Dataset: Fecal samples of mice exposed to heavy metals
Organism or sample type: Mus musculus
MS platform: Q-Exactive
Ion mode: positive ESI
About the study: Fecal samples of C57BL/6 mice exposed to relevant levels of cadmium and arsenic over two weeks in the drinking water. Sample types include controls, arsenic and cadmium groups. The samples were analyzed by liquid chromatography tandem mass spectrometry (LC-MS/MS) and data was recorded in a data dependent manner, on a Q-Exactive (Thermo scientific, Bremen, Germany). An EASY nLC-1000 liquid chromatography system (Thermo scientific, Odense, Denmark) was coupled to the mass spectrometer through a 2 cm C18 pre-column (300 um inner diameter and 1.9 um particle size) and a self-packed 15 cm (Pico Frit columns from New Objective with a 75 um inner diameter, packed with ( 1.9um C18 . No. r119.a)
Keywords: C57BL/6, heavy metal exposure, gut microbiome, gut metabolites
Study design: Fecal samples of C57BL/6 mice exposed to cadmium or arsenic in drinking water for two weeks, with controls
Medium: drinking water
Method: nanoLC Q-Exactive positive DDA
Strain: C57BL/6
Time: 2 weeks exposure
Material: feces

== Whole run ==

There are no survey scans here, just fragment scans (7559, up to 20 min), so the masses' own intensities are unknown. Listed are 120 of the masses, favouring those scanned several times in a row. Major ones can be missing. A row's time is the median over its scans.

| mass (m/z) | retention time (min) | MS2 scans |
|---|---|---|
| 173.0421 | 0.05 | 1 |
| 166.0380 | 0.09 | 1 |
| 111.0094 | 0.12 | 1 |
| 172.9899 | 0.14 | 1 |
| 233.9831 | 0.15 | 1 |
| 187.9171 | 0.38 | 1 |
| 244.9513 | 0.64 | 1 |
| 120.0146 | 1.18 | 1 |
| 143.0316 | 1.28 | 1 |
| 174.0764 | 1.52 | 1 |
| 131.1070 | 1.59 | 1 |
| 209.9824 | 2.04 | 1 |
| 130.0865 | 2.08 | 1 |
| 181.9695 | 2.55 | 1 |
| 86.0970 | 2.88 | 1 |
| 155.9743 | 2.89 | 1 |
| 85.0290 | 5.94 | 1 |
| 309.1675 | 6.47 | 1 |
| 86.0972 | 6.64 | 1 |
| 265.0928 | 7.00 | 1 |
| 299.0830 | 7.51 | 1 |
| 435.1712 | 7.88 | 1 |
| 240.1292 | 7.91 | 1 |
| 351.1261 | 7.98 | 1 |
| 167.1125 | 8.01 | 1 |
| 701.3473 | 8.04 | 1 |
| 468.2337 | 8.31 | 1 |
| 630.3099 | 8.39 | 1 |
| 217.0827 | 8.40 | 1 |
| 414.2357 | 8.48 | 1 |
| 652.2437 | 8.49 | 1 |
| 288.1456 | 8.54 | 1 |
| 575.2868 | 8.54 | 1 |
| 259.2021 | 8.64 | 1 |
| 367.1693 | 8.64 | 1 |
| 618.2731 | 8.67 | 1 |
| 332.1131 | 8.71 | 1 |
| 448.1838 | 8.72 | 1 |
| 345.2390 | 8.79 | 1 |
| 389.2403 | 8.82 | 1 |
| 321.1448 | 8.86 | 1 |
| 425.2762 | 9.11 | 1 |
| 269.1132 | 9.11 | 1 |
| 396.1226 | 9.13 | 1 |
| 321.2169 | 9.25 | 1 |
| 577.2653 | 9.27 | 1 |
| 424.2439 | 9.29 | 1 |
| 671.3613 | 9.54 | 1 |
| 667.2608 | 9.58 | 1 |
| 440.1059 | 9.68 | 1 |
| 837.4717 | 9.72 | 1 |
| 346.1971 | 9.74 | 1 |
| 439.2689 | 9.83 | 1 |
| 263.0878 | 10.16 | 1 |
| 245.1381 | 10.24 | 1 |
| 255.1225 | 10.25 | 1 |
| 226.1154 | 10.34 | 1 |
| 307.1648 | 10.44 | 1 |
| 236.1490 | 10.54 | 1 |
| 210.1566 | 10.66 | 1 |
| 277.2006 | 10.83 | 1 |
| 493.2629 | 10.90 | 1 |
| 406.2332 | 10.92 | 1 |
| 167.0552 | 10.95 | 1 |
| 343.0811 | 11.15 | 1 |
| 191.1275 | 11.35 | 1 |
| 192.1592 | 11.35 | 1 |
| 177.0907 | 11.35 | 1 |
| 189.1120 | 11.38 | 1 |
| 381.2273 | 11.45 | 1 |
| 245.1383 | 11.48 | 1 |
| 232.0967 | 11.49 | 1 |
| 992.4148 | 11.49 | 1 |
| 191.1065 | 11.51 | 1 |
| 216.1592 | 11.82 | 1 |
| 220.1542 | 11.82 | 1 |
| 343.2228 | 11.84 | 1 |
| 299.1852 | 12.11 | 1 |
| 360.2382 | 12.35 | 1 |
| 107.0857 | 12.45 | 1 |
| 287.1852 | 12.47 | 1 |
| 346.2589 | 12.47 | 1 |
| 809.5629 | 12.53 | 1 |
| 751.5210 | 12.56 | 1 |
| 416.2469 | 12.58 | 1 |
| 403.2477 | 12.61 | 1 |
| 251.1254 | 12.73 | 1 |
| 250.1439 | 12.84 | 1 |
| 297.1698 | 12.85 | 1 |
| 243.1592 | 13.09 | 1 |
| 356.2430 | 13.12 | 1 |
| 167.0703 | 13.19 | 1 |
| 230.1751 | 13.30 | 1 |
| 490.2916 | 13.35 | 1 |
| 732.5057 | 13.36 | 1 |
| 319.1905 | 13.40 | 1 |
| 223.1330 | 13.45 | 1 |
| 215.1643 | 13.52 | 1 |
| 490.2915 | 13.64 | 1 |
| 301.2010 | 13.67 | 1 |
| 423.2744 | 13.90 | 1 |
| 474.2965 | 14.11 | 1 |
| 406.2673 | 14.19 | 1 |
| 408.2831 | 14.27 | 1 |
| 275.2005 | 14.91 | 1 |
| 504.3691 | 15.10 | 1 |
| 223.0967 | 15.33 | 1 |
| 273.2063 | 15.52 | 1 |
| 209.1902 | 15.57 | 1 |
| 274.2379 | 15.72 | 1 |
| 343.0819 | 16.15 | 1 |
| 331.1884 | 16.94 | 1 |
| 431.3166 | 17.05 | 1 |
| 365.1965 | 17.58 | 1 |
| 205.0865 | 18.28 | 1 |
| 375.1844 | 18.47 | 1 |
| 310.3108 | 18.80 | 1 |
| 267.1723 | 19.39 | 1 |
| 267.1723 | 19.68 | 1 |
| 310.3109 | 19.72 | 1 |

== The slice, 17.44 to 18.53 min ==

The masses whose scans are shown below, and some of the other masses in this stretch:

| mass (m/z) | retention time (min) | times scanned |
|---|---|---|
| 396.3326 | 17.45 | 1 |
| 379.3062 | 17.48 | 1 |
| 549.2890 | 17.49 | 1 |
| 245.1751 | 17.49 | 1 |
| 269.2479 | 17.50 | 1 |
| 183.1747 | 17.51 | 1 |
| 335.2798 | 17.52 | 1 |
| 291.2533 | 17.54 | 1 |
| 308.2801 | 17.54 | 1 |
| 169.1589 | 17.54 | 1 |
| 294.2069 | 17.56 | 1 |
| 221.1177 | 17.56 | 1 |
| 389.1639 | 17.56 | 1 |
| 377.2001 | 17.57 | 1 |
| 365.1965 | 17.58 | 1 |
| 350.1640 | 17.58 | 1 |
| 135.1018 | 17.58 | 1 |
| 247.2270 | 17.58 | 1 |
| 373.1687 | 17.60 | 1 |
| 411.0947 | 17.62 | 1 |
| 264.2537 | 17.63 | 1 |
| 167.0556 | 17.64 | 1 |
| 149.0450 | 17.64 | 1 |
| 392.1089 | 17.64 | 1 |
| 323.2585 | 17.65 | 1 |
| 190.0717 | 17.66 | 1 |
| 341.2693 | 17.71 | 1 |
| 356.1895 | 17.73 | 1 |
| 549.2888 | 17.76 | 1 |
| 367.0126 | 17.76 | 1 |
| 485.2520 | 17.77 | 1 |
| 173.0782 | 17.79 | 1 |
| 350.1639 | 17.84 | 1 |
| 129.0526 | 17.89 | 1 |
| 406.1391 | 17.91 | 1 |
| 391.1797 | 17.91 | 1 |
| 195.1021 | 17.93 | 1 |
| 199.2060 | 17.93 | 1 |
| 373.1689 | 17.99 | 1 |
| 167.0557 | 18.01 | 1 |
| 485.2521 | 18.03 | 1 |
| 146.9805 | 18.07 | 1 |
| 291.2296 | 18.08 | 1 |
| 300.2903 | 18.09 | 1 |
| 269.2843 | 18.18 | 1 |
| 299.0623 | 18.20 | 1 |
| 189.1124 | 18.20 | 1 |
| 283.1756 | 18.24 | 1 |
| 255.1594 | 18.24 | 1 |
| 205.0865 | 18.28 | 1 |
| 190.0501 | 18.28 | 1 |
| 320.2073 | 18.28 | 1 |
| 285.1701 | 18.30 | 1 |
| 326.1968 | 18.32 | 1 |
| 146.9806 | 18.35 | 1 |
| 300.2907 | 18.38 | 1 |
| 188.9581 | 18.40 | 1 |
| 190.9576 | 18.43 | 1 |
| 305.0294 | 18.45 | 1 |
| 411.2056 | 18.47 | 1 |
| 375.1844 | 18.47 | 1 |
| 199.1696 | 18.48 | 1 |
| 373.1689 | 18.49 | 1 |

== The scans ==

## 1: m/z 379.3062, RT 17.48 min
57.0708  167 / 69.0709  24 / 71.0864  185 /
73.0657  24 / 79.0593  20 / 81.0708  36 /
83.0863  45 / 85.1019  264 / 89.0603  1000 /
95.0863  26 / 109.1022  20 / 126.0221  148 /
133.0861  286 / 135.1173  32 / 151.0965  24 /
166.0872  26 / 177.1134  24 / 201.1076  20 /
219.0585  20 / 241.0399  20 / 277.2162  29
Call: Tentatively 2-[2-[2-[2-(2-decoxyethoxy)ethoxy]ethoxy]ethoxy]ethanol, CCCCCCCCCCOCCOCCOCCOCCOCCO or a related isomer (C20H42O6, [M+H]+). Confidence 0.61.
Peak formulas, by exact mass:
- m/z 133.0861 C6H13O3+
- m/z 89.0603 C4H9O2+
- m/z 85.1019 C6H13+
- m/z 83.0863 C6H11+
- m/z 71.0864 C5H11+
- m/z 57.0708 C4H9+

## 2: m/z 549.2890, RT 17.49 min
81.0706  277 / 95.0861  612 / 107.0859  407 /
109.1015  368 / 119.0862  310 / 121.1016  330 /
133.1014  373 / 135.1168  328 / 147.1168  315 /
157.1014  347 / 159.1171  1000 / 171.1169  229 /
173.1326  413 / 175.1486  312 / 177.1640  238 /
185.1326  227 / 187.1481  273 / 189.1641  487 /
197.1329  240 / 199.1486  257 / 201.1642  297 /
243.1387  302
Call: Best ion formula, uncertain: C30H45O7S+. Confidence 0.63.
Peak formulas, by exact mass:
- m/z 243.1387 C16H19O2+
- m/z 201.1642 C15H21+
- m/z 199.1486 C15H19+
- m/z 197.1329 C15H17+
- m/z 189.1641 C14H21+
- m/z 187.1481 C14H19+
- m/z 185.1326 C14H17+
- m/z 177.1640 C13H21+
- m/z 175.1486 C13H19+
- m/z 173.1326 C13H17+
- m/z 171.1169 C13H15+
- m/z 159.1171 C12H15+
- m/z 157.1014 C12H13+
- m/z 147.1168 C11H15+
- m/z 135.1168 C10H15+
- m/z 133.1014 C10H13+
- m/z 121.1016 C9H13+
- m/z 119.0862 C9H11+
- m/z 109.1015 C8H13+
- m/z 107.0859 C8H11+
- m/z 95.0861 C7H11+
- m/z 81.0706 C6H9+

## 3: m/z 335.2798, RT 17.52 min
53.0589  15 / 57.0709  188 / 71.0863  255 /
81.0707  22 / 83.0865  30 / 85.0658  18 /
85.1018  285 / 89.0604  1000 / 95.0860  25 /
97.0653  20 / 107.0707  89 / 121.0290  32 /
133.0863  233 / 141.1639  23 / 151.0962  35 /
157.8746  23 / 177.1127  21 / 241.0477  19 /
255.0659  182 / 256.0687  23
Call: Tentatively 2-[2-[2-(2-decoxyethoxy)ethoxy]ethoxy]ethanol, CCCCCCCCCCOCCOCCOCCOCCO or a related isomer (C18H38O5, [M+H]+). Confidence 0.68.
Peak formulas, by exact mass:
- m/z 107.0707 C4H11O3+
- m/z 85.1018 C6H13+
- m/z 71.0863 C5H11+
- m/z 57.0709 C4H9+

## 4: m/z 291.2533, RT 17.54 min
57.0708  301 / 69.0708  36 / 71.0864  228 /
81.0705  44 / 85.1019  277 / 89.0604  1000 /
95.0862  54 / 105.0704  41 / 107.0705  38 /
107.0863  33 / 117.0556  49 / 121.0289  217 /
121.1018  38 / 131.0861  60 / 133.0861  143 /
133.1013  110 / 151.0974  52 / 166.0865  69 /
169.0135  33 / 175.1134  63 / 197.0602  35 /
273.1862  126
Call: Tentatively 2-[2-(2-decoxyethoxy)ethoxy]ethanol, CCCCCCCCCCOCCOCCOCCO or a related isomer (C16H34O4, [M+H]+). Confidence 0.51.
Structure candidates for C16H34O4 [M+H]+, most likely first:
- 2-[2-(2-decoxyethoxy)ethoxy]ethanol, CCCCCCCCCCOCCOCCOCCO (43%)
- none of these (57%)
Peak formulas, by exact mass:
- m/z 151.0974 C6H15O4+
- m/z 133.1013 C10H13+
- m/z 117.0556 C5H9O3+
- m/z 105.0704 C8H9+
- m/z 95.0862 C7H11+
- m/z 85.1019 C6H13+
- m/z 81.0705 C6H9+
- m/z 71.0864 C5H11+
- m/z 57.0708 C4H9+

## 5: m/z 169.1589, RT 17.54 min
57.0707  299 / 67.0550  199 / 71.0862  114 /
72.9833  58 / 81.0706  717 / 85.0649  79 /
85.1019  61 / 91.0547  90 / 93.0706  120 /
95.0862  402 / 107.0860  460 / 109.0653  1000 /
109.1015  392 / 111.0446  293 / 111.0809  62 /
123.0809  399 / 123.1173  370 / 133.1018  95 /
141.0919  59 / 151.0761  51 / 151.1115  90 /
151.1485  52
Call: Likely formula C11H20O ([M+H]+, ion C11H21O+). Confidence 0.87.
Peak formulas, by exact mass:
- m/z 151.1485 C11H19+ loss of H2O
- m/z 123.1173 C9H15+ loss of C2H6O
- m/z 111.0809 C7H11O+ loss of C4H10
- m/z 109.1015 C8H13+ loss of C3H8O
- m/z 107.0860 C8H11+
- m/z 95.0862 C7H11+ loss of C4H10O
- m/z 85.1019 C6H13+ loss of C5H8O
- m/z 85.0649 C5H9O+ loss of C6H12
- m/z 81.0706 C6H9+ loss of C5H12O
- m/z 71.0862 C5H11+ loss of C6H10O
- m/z 67.0550 C5H7+
- m/z 57.0707 C4H9+

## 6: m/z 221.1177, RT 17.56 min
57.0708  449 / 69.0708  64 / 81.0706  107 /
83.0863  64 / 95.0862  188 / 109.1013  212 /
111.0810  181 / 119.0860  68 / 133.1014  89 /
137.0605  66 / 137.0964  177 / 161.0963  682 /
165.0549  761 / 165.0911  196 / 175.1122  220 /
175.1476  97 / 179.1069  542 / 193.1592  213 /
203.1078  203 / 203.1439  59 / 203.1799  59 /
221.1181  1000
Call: Ion formula C13H17O3+; adduct and structure open. A better scan would help confirm this. Confidence 0.96.
Peak formulas, by exact mass:
- m/z 221.1181 precursor
- m/z 203.1078 C13H15O2+ loss of H2O
- m/z 179.1069 C11H15O2+ loss of C2H2O
- m/z 175.1122 C12H15O+ loss of CH2O2
- m/z 165.0911 C10H13O2+ loss of C3H4O
- m/z 165.0549 C9H9O3+ loss of C4H8
- m/z 161.0963 C11H13O+ loss of C2H4O2
- m/z 137.0964 C9H13O+ loss of C4H4O2
- m/z 137.0605 C8H9O2+ loss of C5H8O
- m/z 133.1014 C10H13+ loss of C3H4O3
- m/z 119.0860 C9H11+
- m/z 111.0810 C7H11O+
- m/z 109.1013 C8H13+
- m/z 95.0862 C7H11+
- m/z 83.0863 C6H11+
- m/z 81.0706 C6H9+
- m/z 69.0708 C5H9+
- m/z 57.0708 C4H9+

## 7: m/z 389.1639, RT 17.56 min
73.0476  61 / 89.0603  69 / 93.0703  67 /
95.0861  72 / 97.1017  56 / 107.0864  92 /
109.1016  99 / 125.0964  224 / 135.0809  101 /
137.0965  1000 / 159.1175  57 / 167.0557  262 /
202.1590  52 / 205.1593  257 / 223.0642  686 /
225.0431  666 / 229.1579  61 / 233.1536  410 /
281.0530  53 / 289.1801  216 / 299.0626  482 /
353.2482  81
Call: Likely siloxane background ion. A better scan would help confirm this. Confidence 0.93.

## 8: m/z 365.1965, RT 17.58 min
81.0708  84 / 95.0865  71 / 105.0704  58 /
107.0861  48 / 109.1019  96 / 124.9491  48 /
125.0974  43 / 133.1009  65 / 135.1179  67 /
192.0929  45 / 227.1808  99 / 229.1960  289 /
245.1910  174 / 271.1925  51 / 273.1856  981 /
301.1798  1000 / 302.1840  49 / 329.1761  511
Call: Likely formula C20H28O6 ([M+H]+, ion C20H29O6+). Confidence 0.70.
Structure candidates for C20H28O6 [M+H]+, most likely first:
- Gibberellin A100, C=C1C(O)C23CC1(O)CCC2C1(C)CCCC(C)(C(=O)O)C1C3C(=O)O (7%)
- C=C1CCC2C(C)(C(=O)O)CCCC2(C)C1CCC(=CC(=O)O)C(=O)O (3%)
- none of these (90%)
Peak formulas, by exact mass:
- m/z 329.1761 C20H25O4+ loss of 2 H2O
- m/z 301.1798 C19H25O3+ loss of CH2O2 + H2O
- m/z 273.1856 C18H25O2+ loss of C2H4O4
- m/z 245.1910 C17H25O+
- m/z 229.1960 C17H25+
- m/z 227.1808 C17H23+
- m/z 135.1179 C10H15+
- m/z 133.1009 C10H13+
- m/z 125.0974 C8H13O+
- m/z 109.1019 C8H13+
- m/z 107.0861 C8H11+
- m/z 105.0704 C8H9+
- m/z 95.0865 C7H11+
- m/z 81.0708 C6H9+

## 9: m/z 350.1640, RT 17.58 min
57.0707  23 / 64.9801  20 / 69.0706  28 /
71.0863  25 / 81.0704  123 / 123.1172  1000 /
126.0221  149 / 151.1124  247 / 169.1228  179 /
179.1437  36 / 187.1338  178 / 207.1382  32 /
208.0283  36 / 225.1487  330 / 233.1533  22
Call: Candidate ion formulas, none certain: C15H28NO6S+, score 0.31. By mass alone: 151.1124 C10H15O+, 123.1172 C9H15+, 81.0704 C6H9+.

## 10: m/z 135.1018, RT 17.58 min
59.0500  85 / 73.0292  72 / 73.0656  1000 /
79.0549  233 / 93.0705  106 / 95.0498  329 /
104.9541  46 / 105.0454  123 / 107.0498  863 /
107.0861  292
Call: Likely 2-(2-Ethoxyethoxy)ethanol, CCOCCOCCO (C6H14O3, [M+H]+).

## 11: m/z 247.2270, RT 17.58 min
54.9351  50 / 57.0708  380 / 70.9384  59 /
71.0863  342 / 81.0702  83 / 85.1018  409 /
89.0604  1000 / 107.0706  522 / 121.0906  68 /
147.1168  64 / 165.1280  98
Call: Tentatively 2-(2-decoxyethoxy)ethanol, CCCCCCCCCCOCCOCCO or a related isomer (C14H30O3, [M+H]+). Confidence 0.69.
Peak formulas, by exact mass:
- m/z 107.0706 C4H11O3+
- m/z 85.1018 C6H13+
- m/z 81.0702 C6H9+
- m/z 71.0863 C5H11+
- m/z 57.0708 C4H9+

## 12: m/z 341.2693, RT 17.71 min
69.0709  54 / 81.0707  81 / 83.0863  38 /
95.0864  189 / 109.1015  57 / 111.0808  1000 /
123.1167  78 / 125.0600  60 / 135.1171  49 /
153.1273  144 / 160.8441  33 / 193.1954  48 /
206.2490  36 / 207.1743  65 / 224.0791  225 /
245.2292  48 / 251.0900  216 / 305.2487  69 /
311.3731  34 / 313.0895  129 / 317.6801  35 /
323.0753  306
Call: Likely formula C20H36O4 ([M+H]+, ion C20H37O4+). Confidence 0.87.
Peak formulas, by exact mass:
- m/z 305.2487 C20H33O2+ loss of 2 H2O
- m/z 207.1743 C14H23O+
- m/z 193.1954 C14H25+
- m/z 153.1273 C10H17O+
- m/z 135.1171 C10H15+
- m/z 125.0600 C7H9O2+
- m/z 123.1167 C9H15+
- m/z 111.0808 C7H11O+
- m/z 109.1015 C8H13+
- m/z 95.0864 C7H11+
- m/z 81.0707 C6H9+
- m/z 69.0709 C5H9+

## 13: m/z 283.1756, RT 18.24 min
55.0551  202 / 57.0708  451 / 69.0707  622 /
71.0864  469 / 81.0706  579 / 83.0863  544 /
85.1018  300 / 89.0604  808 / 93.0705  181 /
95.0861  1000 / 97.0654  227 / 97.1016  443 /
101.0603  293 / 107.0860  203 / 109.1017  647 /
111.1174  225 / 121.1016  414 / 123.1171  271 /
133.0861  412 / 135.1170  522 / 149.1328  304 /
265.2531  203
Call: Likely formula C12H26O7 ([M+H]+, ion C12H27O7+). Confidence 0.76.
Structure candidates for C12H26O7 [M+H]+, most likely first:
- Hexaethylene glycol, OCCOCCOCCOCCOCCOCCO (29%)
- none of these (71%)
Peak formulas, by exact mass:
- m/z 149.1328 C11H17+
- m/z 135.1170 C10H15+
- m/z 133.0861 C6H13O3+
- m/z 123.1171 C9H15+
- m/z 121.1016 C9H13+
- m/z 111.1174 C8H15+
- m/z 109.1017 C8H13+
- m/z 107.0860 C8H11+
- m/z 101.0603 C5H9O2+
- m/z 97.1016 C7H13+
- m/z 97.0654 C6H9O+
- m/z 95.0861 C7H11+
- m/z 93.0705 C7H9+
- m/z 89.0604 C4H9O2+
- m/z 85.1018 C6H13+
- m/z 83.0863 C6H11+
- m/z 81.0706 C6H9+
- m/z 71.0864 C5H11+
- m/z 69.0707 C5H9+
- m/z 57.0708 C4H9+
- m/z 55.0551 C4H7+

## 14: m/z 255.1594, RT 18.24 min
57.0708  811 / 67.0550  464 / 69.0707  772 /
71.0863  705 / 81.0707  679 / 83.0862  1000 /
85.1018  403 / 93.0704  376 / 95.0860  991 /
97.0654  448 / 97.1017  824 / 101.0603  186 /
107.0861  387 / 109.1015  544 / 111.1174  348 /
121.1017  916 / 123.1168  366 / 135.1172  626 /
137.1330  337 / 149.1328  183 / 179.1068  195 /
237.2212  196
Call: Likely formula C14H22O4 ([M+H]+, ion C14H23O4+). Confidence 0.77.
Peak formulas, by exact mass:
- m/z 179.1068 C11H15O2+ loss of C3H8O2
- m/z 149.1328 C11H17+
- m/z 137.1330 C10H17+
- m/z 135.1172 C10H15+
- m/z 123.1168 C9H15+
- m/z 121.1017 C9H13+
- m/z 111.1174 C8H15+
- m/z 109.1015 C8H13+
- m/z 107.0861 C8H11+
- m/z 101.0603 C5H9O2+
- m/z 97.1017 C7H13+
- m/z 97.0654 C6H9O+
- m/z 95.0860 C7H11+
- m/z 93.0704 C7H9+
- m/z 85.1018 C6H13+
- m/z 83.0862 C6H11+
- m/z 81.0707 C6H9+
- m/z 71.0863 C5H11+
- m/z 69.0707 C5H9+
- m/z 67.0550 C5H7+
- m/z 57.0708 C4H9+

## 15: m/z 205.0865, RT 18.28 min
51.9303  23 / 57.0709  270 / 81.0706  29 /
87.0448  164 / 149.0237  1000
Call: [M+H-H2O]+ of C12H14O4; best candidate, uncertain: Monobutyl phthalate, CCCCOC(=O)c1ccccc1C(=O)O. Confidence 0.66.
Structure candidates for C12H14O4 [M+H-H2O]+, most likely first:
- Monobutyl phthalate, CCCCOC(=O)c1ccccc1C(=O)O (66%)
- none of these (34%)
Peak formulas, by exact mass:
- m/z 149.0237 C8H5O3+ loss of C4H8
- m/z 87.0448 C4H7O2+
- m/z 57.0709 C4H9+

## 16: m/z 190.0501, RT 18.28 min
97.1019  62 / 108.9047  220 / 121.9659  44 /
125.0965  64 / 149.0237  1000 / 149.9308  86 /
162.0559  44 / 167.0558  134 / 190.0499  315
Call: Best ion formula, uncertain: C10H8NO3+. This ion alone may not settle the call. Confidence 0.67.
Peak formulas, by exact mass:
- m/z 190.0499 precursor
- m/z 162.0559 C9H8NO2+ loss of CO
- m/z 149.0237 C8H5O3+ loss of C2H3N

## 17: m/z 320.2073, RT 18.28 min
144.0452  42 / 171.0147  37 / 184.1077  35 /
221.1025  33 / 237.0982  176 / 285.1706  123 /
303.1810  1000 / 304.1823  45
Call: Candidate ion formulas, none certain: C15H30NO6+, score 0.90. Under C15H30NO6+: assigned product ions: 303.1810 C15H27O6+, 285.1706 C15H25O5+. Precursor loses NH3 to 303.1810, H2O + NH3 to 285.1706.

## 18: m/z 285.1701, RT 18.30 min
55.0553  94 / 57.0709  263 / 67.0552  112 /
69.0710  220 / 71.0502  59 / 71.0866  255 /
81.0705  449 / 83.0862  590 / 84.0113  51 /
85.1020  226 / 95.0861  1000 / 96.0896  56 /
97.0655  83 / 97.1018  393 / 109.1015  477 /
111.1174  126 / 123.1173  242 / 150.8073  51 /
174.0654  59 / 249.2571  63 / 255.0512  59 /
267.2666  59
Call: Candidate ion formulas, none certain: C15H25O5+, score 0.78. The first would be C15H24O5 as [M+H]+. Under C15H25O5+: peaks explained: 123.1173 C9H15+, 111.1174 C8H15+, 109.1015 C8H13+, 97.1018 C7H13+, 97.0655 C6H9O+, 95.0861 C7H11+, 85.1020 C6H13+, 83.0862 C6H11+, 81.0705 C6H9+, 71.0866 C5H11+, 71.0502 C4H7O+, 69.0710 C5H9+, 67.0552 C5H7+, 57.0709 C4H9+, 55.0553 C4H7+. Precursor loses C6H10O5 to 123.1173.

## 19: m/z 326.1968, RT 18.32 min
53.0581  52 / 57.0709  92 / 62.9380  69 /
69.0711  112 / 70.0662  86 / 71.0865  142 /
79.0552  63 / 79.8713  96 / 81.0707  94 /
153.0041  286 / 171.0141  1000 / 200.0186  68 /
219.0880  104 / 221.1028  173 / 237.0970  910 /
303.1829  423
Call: By mass alone: 81.0707 C6H9+, 79.0552 C6H7+, 71.0865 C5H11+, 70.0662 C4H8N+, 57.0709 C4H9+.

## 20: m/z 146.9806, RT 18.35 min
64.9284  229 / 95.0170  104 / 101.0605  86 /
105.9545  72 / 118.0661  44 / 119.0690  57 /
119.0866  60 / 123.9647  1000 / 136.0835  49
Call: Likely inorganic or metal-containing ion. Confidence 0.80.

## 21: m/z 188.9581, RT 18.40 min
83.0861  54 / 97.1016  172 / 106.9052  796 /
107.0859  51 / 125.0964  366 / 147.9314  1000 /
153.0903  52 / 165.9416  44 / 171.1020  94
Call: Likely inorganic or metal-containing ion. Confidence 0.80.

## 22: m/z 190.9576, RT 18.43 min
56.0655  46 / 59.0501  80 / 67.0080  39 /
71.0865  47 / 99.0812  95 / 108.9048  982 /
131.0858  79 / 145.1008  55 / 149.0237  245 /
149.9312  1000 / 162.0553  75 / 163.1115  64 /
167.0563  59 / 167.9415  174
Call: Not annotated.

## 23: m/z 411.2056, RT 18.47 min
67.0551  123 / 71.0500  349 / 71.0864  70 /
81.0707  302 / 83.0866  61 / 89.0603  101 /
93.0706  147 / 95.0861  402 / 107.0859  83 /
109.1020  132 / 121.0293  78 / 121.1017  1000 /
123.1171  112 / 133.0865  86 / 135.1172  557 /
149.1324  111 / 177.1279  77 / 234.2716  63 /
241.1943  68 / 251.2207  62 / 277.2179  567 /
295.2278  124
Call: By mass alone: 149.1324 C11H17+, 135.1172 C10H15+, 123.1171 C9H15+, 121.1017 C9H13+, 109.1020 C8H13+, 107.0859 C8H11+, 95.0861 C7H11+, 93.0706 C7H9+, 89.0603 C4H9O2+, 83.0866 C6H11+, 81.0707 C6H9+, 71.0864 C5H11+, 71.0500 C4H7O+, 67.0551 C5H7+.

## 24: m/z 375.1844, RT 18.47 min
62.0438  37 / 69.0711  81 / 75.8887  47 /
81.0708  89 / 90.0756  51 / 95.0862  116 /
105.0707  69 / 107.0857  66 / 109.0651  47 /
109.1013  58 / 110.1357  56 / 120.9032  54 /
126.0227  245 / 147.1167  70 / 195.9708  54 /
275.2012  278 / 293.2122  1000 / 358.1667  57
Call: By mass alone: 147.1167 C11H15+, 109.1013 C8H13+, 107.0857 C8H11+, 105.0707 C8H9+, 95.0862 C7H11+, 81.0708 C6H9+, 69.0711 C5H9+.

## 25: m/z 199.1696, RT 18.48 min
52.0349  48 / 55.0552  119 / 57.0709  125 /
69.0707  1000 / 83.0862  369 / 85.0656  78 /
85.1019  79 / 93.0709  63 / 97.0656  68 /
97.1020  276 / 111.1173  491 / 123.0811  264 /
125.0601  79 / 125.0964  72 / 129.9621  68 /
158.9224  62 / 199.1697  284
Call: Likely formula C12H22O2 ([M+H]+, ion C12H23O2+). Confidence 0.72.
Peak formulas, by exact mass:
- m/z 199.1697 precursor
- m/z 125.0964 C8H13O+ loss of C4H10O
- m/z 111.1173 C8H15+ loss of C4H8O2
- m/z 97.1020 C7H13+
- m/z 97.0656 C6H9O+
- m/z 93.0709 C7H9+
- m/z 85.1019 C6H13+
- m/z 85.0656 C5H9O+
- m/z 83.0862 C6H11+
- m/z 69.0707 C5H9+
- m/z 57.0709 C4H9+
- m/z 55.0552 C4H7+

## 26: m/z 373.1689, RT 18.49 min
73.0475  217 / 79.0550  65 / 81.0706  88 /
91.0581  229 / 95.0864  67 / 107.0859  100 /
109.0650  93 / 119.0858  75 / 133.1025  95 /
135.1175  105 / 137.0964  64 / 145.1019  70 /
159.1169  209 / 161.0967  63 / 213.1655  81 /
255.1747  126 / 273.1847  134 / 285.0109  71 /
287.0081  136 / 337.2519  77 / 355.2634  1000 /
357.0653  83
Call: By mass alone: 159.1169 C12H15+, 145.1019 C11H13+, 135.1175 C10H15+, 133.1025 C10H13+, 119.0858 C9H11+, 107.0859 C8H11+, 95.0864 C7H11+, 81.0706 C6H9+, 79.0550 C6H7+.

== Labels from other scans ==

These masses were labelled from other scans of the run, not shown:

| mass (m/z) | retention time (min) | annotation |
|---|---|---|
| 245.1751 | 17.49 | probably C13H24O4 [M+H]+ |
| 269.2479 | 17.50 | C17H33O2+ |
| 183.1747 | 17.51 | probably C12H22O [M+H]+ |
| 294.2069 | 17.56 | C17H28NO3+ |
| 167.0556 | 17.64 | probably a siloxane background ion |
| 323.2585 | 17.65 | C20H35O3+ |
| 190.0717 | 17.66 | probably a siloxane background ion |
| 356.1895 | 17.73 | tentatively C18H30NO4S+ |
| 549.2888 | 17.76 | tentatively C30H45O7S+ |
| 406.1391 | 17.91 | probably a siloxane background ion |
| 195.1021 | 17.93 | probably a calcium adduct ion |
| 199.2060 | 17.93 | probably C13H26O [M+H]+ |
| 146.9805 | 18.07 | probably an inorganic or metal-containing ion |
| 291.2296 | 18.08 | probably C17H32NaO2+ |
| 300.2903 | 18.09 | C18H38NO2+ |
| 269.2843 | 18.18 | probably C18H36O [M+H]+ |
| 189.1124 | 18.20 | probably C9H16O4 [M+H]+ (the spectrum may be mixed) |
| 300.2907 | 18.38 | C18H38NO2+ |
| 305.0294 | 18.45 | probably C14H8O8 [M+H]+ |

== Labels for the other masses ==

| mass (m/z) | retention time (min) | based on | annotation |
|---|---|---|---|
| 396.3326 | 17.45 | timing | probably [M+NH4]+ of the molecule that gives 379.3062 (C20H42O6), usually a lab contaminant |
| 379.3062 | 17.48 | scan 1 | tentatively 2-[2-[2-[2-(2-decoxyethoxy)ethoxy]ethoxy]ethoxy]ethanol or an isomer, C20H42O6 [M+H]+, usually a lab contaminant |
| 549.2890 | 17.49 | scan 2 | tentatively C30H45O7S+ |
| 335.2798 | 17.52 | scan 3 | tentatively 2-[2-[2-(2-decoxyethoxy)ethoxy]ethoxy]ethanol or an isomer, C18H38O5 [M+H]+, usually a lab contaminant |
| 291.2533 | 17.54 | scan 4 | tentatively 2-[2-(2-decoxyethoxy)ethoxy]ethanol or an isomer, C16H34O4 [M+H]+, usually a lab contaminant |
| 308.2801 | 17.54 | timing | probably [M+NH4]+ of the molecule that gives 291.2533 (tentatively 2-[2-(2-decoxyethoxy)ethoxy]ethanol or an isomer), usually a lab contaminant |
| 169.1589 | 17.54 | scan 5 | probably C11H20O [M+H]+ |
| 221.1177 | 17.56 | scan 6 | probably C13H17O3+ |
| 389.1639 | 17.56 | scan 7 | probably a siloxane background ion |
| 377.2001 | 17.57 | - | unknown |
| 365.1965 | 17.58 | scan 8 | probably C20H28O6 [M+H]+ |
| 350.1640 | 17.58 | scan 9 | unknown |
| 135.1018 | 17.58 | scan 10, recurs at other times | likely 2-(2-Ethoxyethoxy)ethanol, C6H14O3 [M+H]+, usually a lab contaminant (perhaps background, or a peak's tail) |
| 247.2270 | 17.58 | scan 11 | tentatively 2-(2-decoxyethoxy)ethanol or an isomer, C14H30O3 [M+H]+, usually a lab contaminant |
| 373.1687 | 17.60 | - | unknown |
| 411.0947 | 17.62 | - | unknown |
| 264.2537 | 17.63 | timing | probably [M+NH4]+ of the molecule that gives 247.2270 (tentatively 2-(2-decoxyethoxy)ethanol or an isomer), usually a lab contaminant |
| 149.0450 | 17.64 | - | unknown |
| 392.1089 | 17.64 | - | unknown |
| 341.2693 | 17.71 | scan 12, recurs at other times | probably C20H36O4 [M+H]+ (perhaps background, or a peak's tail) |
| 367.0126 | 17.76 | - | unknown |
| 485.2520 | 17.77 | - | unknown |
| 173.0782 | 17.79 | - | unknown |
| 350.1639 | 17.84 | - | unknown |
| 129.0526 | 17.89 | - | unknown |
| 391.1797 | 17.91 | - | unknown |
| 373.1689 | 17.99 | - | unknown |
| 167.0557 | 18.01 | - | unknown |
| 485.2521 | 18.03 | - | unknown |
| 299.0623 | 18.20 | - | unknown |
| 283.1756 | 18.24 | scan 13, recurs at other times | probably C12H26O7 [M+H]+ (perhaps background, or a peak's tail) |
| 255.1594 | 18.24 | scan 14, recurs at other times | probably C14H22O4 [M+H]+ (perhaps background, or a peak's tail) |
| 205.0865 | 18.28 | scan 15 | tentatively Monobutyl phthalate, C12H14O4 [M+H-H2O]+, usually a lab contaminant |
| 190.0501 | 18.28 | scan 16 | tentatively C10H8NO3+ |
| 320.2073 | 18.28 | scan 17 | unknown |
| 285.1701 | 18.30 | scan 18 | unknown |
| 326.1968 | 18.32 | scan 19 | unknown |
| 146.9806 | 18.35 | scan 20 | probably an inorganic or metal-containing ion |
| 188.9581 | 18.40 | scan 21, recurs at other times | probably an inorganic or metal-containing ion (perhaps background, or a peak's tail) |
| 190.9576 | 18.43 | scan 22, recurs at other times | unknown (perhaps background, or a peak's tail) |
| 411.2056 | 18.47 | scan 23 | unknown |
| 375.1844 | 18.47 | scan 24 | unknown |
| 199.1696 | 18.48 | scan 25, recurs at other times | probably C12H22O2 [M+H]+ (perhaps background, or a peak's tail) |
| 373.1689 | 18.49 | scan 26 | unknown |

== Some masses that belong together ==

- At 17.48 min, 2 masses probably come from one molecule, tentatively 2-[2-[2-[2-(2-decoxyethoxy)ethoxy]ethoxy]ethoxy]ethanol or an isomer (C20H42O6), usually a lab contaminant: 379.3062 [M+H]+ and 396.3326 [M+NH4]+.
- At 17.54 min, 2 masses probably come from one molecule, tentatively 2-[2-(2-decoxyethoxy)ethoxy]ethanol or an isomer (C16H34O4), usually a lab contaminant: 291.2533 [M+H]+ and 308.2801 [M+NH4]+.
- At 17.58 min, 2 masses probably come from one molecule, tentatively 2-(2-decoxyethoxy)ethanol or an isomer (C14H30O3), usually a lab contaminant: 247.2270 [M+H]+ and 264.2537 [M+NH4]+.